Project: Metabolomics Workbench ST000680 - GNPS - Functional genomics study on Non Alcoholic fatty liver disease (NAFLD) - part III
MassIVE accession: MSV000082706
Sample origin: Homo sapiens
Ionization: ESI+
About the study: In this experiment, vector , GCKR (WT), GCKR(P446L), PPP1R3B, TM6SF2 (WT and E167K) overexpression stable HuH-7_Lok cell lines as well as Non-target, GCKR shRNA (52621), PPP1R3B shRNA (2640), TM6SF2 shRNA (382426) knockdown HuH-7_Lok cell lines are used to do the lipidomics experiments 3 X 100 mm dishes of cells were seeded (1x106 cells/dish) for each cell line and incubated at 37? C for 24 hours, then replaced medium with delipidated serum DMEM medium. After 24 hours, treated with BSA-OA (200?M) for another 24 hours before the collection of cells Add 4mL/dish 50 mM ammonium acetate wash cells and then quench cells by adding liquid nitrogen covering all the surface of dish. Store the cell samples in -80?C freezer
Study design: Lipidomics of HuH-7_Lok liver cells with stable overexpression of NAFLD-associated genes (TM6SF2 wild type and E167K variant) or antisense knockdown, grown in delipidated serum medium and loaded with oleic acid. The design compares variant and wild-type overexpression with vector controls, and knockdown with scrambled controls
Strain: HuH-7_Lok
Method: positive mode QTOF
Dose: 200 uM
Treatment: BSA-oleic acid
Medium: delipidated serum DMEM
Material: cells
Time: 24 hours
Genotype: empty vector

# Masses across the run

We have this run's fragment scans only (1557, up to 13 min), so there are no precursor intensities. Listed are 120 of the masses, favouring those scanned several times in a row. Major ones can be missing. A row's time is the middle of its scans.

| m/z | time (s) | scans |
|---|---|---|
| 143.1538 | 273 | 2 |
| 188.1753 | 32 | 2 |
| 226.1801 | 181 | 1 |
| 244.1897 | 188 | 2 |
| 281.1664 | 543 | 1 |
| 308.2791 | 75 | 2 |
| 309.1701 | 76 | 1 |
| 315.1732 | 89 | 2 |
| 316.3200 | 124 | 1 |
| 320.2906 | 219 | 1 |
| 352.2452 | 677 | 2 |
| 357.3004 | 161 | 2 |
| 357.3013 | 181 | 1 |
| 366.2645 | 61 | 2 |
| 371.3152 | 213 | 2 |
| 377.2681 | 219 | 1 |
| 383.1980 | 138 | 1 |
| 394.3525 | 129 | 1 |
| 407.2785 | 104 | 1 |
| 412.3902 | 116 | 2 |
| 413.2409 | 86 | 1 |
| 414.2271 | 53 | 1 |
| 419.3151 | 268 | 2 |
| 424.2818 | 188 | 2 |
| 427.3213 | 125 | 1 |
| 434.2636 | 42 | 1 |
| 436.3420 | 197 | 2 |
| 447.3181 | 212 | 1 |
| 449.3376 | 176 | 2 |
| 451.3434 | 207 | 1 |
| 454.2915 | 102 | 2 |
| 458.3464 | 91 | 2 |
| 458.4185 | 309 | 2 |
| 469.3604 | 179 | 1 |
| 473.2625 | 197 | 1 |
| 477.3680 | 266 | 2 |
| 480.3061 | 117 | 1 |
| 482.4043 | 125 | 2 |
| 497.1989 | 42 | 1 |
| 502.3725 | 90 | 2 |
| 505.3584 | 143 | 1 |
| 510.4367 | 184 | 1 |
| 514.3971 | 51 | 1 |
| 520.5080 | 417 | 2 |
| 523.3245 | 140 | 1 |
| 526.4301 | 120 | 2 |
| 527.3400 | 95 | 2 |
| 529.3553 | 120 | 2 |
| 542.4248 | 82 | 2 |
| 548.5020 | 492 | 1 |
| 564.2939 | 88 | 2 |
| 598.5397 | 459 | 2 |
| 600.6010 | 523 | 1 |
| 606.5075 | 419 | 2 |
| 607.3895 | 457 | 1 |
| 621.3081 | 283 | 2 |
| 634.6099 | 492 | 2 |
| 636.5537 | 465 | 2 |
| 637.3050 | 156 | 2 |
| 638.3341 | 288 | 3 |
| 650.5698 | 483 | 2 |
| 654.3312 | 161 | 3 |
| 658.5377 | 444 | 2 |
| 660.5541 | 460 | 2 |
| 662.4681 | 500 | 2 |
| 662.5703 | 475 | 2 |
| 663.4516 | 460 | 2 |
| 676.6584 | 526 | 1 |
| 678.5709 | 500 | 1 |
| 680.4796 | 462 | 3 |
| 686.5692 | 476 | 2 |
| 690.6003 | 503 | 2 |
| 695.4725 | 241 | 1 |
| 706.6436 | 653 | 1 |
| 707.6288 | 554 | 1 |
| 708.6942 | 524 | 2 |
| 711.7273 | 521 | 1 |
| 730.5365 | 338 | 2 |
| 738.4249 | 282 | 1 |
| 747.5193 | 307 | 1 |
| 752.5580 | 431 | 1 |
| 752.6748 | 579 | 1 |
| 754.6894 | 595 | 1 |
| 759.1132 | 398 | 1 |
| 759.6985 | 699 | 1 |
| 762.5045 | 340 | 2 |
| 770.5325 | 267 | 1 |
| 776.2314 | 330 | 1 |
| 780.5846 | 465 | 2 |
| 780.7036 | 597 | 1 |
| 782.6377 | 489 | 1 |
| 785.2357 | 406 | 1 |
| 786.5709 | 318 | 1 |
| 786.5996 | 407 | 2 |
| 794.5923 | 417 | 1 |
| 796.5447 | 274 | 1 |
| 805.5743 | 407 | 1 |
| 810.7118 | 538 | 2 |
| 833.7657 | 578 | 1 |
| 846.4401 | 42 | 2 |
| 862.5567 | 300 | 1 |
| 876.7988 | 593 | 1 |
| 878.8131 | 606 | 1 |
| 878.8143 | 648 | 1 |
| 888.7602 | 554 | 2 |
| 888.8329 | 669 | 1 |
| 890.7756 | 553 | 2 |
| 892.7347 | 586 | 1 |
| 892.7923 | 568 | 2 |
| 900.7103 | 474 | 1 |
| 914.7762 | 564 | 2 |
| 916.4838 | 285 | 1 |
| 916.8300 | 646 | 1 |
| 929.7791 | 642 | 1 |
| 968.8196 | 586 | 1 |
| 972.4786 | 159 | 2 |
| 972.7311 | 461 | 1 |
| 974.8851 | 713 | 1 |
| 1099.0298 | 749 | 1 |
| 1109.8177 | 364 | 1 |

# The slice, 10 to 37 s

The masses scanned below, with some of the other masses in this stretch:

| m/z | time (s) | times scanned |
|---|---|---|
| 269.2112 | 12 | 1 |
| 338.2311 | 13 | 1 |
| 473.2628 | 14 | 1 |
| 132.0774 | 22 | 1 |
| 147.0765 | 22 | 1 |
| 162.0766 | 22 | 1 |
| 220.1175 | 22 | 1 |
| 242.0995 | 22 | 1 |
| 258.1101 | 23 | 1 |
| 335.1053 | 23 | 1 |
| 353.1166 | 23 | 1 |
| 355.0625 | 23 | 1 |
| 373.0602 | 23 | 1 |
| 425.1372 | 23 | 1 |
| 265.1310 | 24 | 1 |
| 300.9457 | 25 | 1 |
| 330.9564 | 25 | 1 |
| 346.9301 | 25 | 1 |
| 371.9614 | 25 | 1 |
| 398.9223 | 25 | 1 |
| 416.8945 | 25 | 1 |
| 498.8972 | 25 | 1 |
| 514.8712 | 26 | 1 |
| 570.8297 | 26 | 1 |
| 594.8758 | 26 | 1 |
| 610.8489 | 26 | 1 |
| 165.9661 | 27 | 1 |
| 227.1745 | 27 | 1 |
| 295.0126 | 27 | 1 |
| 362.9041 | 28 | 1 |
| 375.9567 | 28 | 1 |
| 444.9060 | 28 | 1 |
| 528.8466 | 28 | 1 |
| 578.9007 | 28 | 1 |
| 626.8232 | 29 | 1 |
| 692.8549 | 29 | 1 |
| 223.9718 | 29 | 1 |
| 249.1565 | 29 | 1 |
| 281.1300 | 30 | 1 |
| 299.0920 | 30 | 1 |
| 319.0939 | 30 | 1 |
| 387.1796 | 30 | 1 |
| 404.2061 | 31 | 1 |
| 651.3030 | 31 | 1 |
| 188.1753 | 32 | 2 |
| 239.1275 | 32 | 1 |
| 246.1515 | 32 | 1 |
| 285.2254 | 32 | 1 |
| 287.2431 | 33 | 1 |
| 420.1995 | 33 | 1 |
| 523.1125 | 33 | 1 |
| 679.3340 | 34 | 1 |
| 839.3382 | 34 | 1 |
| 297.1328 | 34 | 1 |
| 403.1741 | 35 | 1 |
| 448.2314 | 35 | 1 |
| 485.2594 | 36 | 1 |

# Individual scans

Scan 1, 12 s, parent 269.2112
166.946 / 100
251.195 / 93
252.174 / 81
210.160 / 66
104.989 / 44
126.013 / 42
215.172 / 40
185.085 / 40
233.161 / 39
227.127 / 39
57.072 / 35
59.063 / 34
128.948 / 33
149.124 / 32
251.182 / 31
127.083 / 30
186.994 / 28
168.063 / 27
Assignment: Tentative composition C16H29O3+. This scan alone may not settle the call.

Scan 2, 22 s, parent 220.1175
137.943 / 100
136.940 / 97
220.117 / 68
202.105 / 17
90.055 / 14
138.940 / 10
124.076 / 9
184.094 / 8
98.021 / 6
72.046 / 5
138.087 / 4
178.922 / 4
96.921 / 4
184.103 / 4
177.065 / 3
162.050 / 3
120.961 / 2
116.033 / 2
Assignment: Composition C9H18NO5+; not identified further. Much of the strong signal is not assigned to this ion.

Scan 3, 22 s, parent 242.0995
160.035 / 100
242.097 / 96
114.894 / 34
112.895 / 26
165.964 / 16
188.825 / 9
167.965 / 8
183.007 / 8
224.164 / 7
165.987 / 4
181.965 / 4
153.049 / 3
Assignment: Likely pantothenic acid, CC(C)(CO)C(O)C(=O)NCCC(=O)O (C9H17NO5, [M+Na]+). Another ion of the same compound would help confirm this. Confidence 0.82.

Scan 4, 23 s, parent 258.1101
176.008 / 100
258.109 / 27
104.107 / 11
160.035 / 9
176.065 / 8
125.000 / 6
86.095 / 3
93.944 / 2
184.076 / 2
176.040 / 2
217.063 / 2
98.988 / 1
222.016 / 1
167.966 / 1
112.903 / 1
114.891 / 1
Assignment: Composition C8H21NO6P+; not identified further.

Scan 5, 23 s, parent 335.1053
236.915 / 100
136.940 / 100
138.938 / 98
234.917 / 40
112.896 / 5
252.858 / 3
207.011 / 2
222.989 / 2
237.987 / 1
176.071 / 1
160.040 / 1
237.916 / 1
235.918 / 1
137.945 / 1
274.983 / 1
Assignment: Tentative composition C16H19N2O4S+. Much of the strong signal is not assigned to this ion.

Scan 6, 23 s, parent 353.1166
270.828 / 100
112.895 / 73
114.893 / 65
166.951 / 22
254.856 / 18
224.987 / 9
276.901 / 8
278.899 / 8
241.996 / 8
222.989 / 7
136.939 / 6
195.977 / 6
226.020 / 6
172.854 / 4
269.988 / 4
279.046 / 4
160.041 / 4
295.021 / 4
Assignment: Tentative composition C16H21N2O5S+. This scan alone may not settle the call. Much of the strong signal is not assigned to this ion.

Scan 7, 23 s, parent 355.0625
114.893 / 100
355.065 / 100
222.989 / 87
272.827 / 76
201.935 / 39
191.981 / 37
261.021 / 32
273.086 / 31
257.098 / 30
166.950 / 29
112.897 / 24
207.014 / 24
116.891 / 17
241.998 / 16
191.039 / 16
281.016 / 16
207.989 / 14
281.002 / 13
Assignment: Reads as inorganic or metal-containing ion. Confidence 0.80.

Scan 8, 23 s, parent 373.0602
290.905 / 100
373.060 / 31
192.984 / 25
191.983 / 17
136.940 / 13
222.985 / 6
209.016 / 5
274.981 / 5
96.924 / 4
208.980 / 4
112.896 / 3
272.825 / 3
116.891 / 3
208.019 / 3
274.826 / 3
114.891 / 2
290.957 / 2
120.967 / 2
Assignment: Reads as inorganic or metal-containing ion. Confidence 0.80.

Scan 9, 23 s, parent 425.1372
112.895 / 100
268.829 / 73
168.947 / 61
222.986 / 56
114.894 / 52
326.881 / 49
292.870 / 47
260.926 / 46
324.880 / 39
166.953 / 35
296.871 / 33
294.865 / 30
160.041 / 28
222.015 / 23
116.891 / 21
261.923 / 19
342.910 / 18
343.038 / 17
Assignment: Tentative composition C19H25N2O7S+. This scan alone may not settle the call.

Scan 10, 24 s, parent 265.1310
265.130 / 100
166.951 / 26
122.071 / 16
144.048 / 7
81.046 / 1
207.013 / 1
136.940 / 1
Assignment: Tentative composition C12H22KN2O2+. Another ion of the same compound would help confirm this.

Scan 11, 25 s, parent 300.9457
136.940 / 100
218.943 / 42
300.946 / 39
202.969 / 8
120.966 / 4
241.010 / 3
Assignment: Reads as inorganic or metal-containing ion. Confidence 0.80.

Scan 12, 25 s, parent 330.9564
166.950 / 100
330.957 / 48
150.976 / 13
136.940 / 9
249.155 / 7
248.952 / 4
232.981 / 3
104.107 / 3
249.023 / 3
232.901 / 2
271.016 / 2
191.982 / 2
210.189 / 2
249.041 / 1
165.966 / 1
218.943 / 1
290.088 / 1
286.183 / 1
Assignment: Reads as inorganic or metal-containing ion. Confidence 0.80.

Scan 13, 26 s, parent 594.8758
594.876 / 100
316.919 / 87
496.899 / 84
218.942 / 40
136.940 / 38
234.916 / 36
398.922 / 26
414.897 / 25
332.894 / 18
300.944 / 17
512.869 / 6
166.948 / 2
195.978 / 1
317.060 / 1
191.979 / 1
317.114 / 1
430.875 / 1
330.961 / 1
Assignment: Reads as inorganic or metal-containing ion. Confidence 0.80.

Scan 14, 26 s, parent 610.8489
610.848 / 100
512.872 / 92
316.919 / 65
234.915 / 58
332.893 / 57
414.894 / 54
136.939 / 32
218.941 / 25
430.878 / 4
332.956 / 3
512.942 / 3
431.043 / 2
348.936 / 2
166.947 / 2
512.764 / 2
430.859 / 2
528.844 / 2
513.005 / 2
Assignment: Reads as inorganic or metal-containing ion. Confidence 0.80.

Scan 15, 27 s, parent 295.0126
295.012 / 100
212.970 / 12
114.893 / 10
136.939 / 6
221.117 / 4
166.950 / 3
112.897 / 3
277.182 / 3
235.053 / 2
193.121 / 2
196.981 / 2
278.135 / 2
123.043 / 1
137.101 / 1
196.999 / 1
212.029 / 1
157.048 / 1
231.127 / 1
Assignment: Reads as inorganic or metal-containing ion. This scan alone may not settle the call. Confidence 0.78.

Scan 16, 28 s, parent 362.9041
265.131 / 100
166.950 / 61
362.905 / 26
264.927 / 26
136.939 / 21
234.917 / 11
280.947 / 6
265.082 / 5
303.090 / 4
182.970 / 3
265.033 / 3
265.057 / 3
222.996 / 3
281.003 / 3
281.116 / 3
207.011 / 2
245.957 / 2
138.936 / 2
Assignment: Reads as inorganic or metal-containing ion. This scan alone may not settle the call. Confidence 0.76.

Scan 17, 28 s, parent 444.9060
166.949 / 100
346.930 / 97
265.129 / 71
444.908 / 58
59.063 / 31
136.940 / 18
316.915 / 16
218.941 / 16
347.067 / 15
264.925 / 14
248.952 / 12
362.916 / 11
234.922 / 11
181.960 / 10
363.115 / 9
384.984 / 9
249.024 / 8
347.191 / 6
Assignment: Reads as inorganic or metal-containing ion. Confidence 0.80.

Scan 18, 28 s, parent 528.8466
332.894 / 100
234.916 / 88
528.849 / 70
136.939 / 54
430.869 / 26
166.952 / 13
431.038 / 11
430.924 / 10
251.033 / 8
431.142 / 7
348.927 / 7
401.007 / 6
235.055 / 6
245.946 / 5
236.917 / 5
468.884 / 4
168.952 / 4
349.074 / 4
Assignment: Reads as inorganic or metal-containing ion. Confidence 0.80.

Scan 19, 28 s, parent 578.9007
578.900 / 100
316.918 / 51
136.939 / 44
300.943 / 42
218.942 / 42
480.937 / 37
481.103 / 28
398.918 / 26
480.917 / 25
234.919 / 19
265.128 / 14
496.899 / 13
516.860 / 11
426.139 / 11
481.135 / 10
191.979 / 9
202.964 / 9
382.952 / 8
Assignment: Reads as inorganic or metal-containing ion. Confidence 0.80.

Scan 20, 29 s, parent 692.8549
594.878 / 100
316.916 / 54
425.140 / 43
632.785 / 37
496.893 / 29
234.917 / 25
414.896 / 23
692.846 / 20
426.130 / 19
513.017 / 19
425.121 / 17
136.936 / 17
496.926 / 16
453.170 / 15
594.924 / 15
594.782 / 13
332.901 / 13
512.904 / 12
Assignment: Reads as inorganic or metal-containing ion. This scan alone may not settle the call. Confidence 0.78.

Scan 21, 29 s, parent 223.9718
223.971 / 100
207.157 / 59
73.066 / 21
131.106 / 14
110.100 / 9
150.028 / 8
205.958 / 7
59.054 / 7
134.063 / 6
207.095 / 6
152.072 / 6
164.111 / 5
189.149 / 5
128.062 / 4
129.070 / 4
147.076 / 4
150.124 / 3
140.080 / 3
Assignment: No annotation.

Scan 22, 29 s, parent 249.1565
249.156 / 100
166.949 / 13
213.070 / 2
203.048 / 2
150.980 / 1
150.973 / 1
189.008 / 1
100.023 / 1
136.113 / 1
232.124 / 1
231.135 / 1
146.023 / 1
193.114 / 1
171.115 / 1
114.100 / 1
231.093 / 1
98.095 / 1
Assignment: Composition C12H22N2NaO2+; not identified further. Another ion of the same compound would help confirm this.

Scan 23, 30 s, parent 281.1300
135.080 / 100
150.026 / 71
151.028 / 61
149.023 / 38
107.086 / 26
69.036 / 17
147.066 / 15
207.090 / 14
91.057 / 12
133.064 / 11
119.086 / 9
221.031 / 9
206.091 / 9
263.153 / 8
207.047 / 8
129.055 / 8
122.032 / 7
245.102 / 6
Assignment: Small ions: 119.086 C9H11+, 107.086 C8H11+.

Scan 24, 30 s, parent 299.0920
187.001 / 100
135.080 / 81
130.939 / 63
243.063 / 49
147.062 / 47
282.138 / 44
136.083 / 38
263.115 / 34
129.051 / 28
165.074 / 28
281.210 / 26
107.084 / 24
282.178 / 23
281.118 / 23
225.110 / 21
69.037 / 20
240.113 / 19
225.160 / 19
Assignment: Precursor loses HCl to 263.115.

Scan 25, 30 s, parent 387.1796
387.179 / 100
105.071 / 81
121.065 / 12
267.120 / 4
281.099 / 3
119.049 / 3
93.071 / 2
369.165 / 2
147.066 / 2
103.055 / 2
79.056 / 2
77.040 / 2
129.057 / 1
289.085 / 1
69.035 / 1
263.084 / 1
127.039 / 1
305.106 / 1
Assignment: [M+H]+ of C22H26O6; best candidate, uncertain: Cc1ccc(C2OC3COC(c4ccc(C)cc4)OC3C(C(O)CO)O2)cc1. Confidence 0.56.
Ranked candidates for C22H26O6 [M+H]+:
  Cc1ccc(C2OC3COC(c4ccc(C)cc4)OC3C(C(O)CO)O2)cc1, p=56%
  Cc1ccccc1C1(C)OC2COC(c3ccccc3)OC2C(C(O)CO)O1, p=4%
  Cc1ccc(C2OCC(C3OC(c4ccc(C)cc4)OC3C(O)CO)O2)cc1, p=4%
  Cc1cccc(C2OC3COC(c4cccc(C)c4)OC3C(C(O)CO)O2)c1, p=3%
  other, p=33%
Peaks:
  m/z 105.071 C8H9+
  m/z 121.065 C8H9O+
  m/z 387.179 precursor

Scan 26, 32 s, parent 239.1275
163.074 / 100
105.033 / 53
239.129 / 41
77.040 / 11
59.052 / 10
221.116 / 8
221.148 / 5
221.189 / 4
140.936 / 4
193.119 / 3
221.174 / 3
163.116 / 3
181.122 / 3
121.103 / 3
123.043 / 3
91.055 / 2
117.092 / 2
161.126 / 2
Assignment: Composition C13H19O4+; not identified further. This scan alone may not settle the call.

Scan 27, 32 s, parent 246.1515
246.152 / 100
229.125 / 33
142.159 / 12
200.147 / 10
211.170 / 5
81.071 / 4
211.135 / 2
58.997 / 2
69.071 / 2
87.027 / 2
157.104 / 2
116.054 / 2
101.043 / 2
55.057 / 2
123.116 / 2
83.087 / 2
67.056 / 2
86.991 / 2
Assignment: [M+H]+ of C12H23NO2S; best candidate, uncertain: 2-octyl-1,3-thiazolidine-4-carboxylic acid, CCCCCCCCC1NC(C(=O)O)CS1. Confidence 0.67.
Ranked candidates for C12H23NO2S [M+H]+:
  2-octyl-1,3-thiazolidine-4-carboxylic acid, CCCCCCCCC1NC(C(=O)O)CS1, p=67%
  other, p=33%
Peaks:
  m/z 123.116 C9H15+ (C3H9NO2S lost)
  m/z 142.159 C9H20N+ (C3H4O2S lost)
  m/z 157.104 C9H17S+ (C3H7NO2 lost)
  m/z 200.147 C11H22NS+ (CH2O2 lost)
  m/z 229.125 C12H21O2S+ (NH3 lost)
  m/z 246.152 precursor

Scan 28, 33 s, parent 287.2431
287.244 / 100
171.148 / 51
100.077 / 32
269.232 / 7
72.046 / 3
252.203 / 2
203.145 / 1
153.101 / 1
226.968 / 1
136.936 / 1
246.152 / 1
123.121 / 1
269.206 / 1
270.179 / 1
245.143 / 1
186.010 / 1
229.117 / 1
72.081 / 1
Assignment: Likely N1,N12-Diacetylspermine, CC(=O)NCCCNCCCCNCCCNC(C)=O (C14H30N4O2, [M+H]+). Confidence 0.71. Class: Carboximidic acids and derivatives.
Ranked candidates for C14H30N4O2 [M+H]+:
  N1,N12-Diacetylspermine, CC(=O)NCCCNCCCCNCCCNC(C)=O, p=71%
  other, p=29%
Peaks:
  m/z 100.077 C5H10NO+ (C9H21N3O lost)
  m/z 171.148 C9H19N2O+ (C5H12N2O lost)
  m/z 269.232 C14H29N4O+ (H2O lost)
  m/z 287.244 precursor

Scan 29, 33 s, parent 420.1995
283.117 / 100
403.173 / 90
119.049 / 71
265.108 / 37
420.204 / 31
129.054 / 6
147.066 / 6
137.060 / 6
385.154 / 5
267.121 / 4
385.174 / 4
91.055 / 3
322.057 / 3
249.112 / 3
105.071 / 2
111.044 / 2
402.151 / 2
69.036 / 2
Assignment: Tentative formulas, best first: C22H30NO7+ 0.63. Top candidate: [M+NH4]+ of C22H26O7. Under C22H30NO7+: assigned ions: 403.173 C22H27O7+, 283.117 C14H19O6+, 267.121 C14H19O5+, 265.108 C14H17O5+, 147.066 C6H11O4+, 137.060 C8H9O2+, 129.054 C6H9O3+, 119.049 C8H7O+. Precursor loses NH3 to 403.173.

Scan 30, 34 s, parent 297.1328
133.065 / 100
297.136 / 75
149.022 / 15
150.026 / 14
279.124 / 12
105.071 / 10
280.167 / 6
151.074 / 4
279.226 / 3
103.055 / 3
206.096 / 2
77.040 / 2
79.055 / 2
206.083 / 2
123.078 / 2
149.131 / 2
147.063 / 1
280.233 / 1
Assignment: Tentative formulas, best first: C16H17N4O2+ 0.10. Precursor loses H2O to 279.124.

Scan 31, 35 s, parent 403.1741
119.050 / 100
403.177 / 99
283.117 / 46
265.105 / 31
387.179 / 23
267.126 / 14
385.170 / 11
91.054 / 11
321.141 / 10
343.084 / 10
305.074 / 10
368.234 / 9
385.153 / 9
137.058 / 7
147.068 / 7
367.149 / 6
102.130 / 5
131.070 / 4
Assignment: Tentative composition C22H27O7+. This scan alone may not settle the call. Confidence 0.76.
Peaks:
  m/z 91.054 C7H7+
  m/z 119.050 C8H7O+
  m/z 131.070 C6H11O3+
  m/z 283.117 C14H19O6+ (C8H8O lost)
  m/z 403.177 precursor

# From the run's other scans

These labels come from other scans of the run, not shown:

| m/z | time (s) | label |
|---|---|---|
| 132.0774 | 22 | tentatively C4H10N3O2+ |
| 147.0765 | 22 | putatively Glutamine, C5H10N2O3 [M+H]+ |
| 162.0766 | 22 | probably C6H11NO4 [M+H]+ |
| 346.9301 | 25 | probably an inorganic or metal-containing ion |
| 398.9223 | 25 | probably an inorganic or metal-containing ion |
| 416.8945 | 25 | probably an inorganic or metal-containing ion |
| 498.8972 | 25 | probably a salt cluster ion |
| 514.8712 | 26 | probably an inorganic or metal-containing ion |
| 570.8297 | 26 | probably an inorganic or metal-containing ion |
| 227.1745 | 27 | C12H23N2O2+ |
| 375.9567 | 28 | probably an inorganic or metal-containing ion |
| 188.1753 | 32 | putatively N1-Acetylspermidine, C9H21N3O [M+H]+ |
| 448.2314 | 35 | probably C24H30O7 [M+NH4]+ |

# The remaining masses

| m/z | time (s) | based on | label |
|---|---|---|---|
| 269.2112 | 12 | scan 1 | tentatively C16H29O3+ |
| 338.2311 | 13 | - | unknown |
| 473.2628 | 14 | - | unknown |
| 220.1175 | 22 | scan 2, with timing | probably [M+H]+ of the molecule that gives 242.0995 (likely pantothenic acid) |
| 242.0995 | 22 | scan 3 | likely pantothenic acid, C9H17NO5 [M+Na]+ |
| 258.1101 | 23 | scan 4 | probably C8H21NO6P+ |
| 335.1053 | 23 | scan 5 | tentatively C16H19N2O4S+ (the spectrum may be mixed) |
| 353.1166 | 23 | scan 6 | tentatively C16H21N2O5S+ (the spectrum may be mixed) |
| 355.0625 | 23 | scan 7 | probably an inorganic or metal-containing ion |
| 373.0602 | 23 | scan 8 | probably an inorganic or metal-containing ion |
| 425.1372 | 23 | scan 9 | tentatively C19H25N2O7S+ |
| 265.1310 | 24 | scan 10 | tentatively C12H22KN2O2+ |
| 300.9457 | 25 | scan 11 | probably an inorganic or metal-containing ion |
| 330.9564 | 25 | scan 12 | probably an inorganic or metal-containing ion |
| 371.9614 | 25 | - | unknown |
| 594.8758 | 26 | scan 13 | probably an inorganic or metal-containing ion |
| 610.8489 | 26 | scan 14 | probably an inorganic or metal-containing ion |
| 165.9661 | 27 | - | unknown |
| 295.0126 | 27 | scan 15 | probably an inorganic or metal-containing ion |
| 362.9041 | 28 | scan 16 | probably an inorganic or metal-containing ion |
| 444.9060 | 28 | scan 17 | probably an inorganic or metal-containing ion |
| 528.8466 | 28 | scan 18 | probably an inorganic or metal-containing ion |
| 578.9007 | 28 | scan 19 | probably an inorganic or metal-containing ion |
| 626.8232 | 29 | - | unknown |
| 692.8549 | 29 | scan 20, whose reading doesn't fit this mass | unknown |
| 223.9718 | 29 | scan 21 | unknown |
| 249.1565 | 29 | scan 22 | probably C12H22N2NaO2+ |
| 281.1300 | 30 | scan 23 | unknown |
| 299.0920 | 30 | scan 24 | unknown |
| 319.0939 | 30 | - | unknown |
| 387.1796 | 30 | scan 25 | tentatively Cc1ccc(C2OC3COC(c4ccc(C)cc4)OC3C(C(O)CO)O2)cc1, C22H26O6 [M+H]+ |
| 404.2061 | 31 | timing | probably [M+NH4]+ of the molecule that gives 387.1796 (C22H26O6) |
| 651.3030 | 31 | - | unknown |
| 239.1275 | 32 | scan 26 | probably C13H19O4+ |
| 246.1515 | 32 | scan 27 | tentatively 2-octyl-1,3-thiazolidine-4-carboxylic acid, C12H23NO2S [M+H]+ |
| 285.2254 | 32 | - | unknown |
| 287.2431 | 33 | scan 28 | likely N1,N12-Diacetylspermine, C14H30N4O2 [M+H]+ |
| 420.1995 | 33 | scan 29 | unknown |
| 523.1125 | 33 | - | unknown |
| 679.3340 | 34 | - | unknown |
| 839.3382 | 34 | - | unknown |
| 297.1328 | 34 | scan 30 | unknown |
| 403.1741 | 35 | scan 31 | tentatively C22H27O7+ |
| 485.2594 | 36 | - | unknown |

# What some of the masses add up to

- At 22 s, 2 masses probably come from one molecule, likely pantothenic acid (C9H17NO5): 242.0995 [M+Na]+ and 220.1175 [M+H]+.
- At 30 s, 2 masses probably come from one molecule, tentatively Cc1ccc(C2OC3COC(c4ccc(C)cc4)OC3C(C(O)CO)O2)cc1 (C22H26O6): 387.1796 [M+H]+ and 404.2061 [M+NH4]+.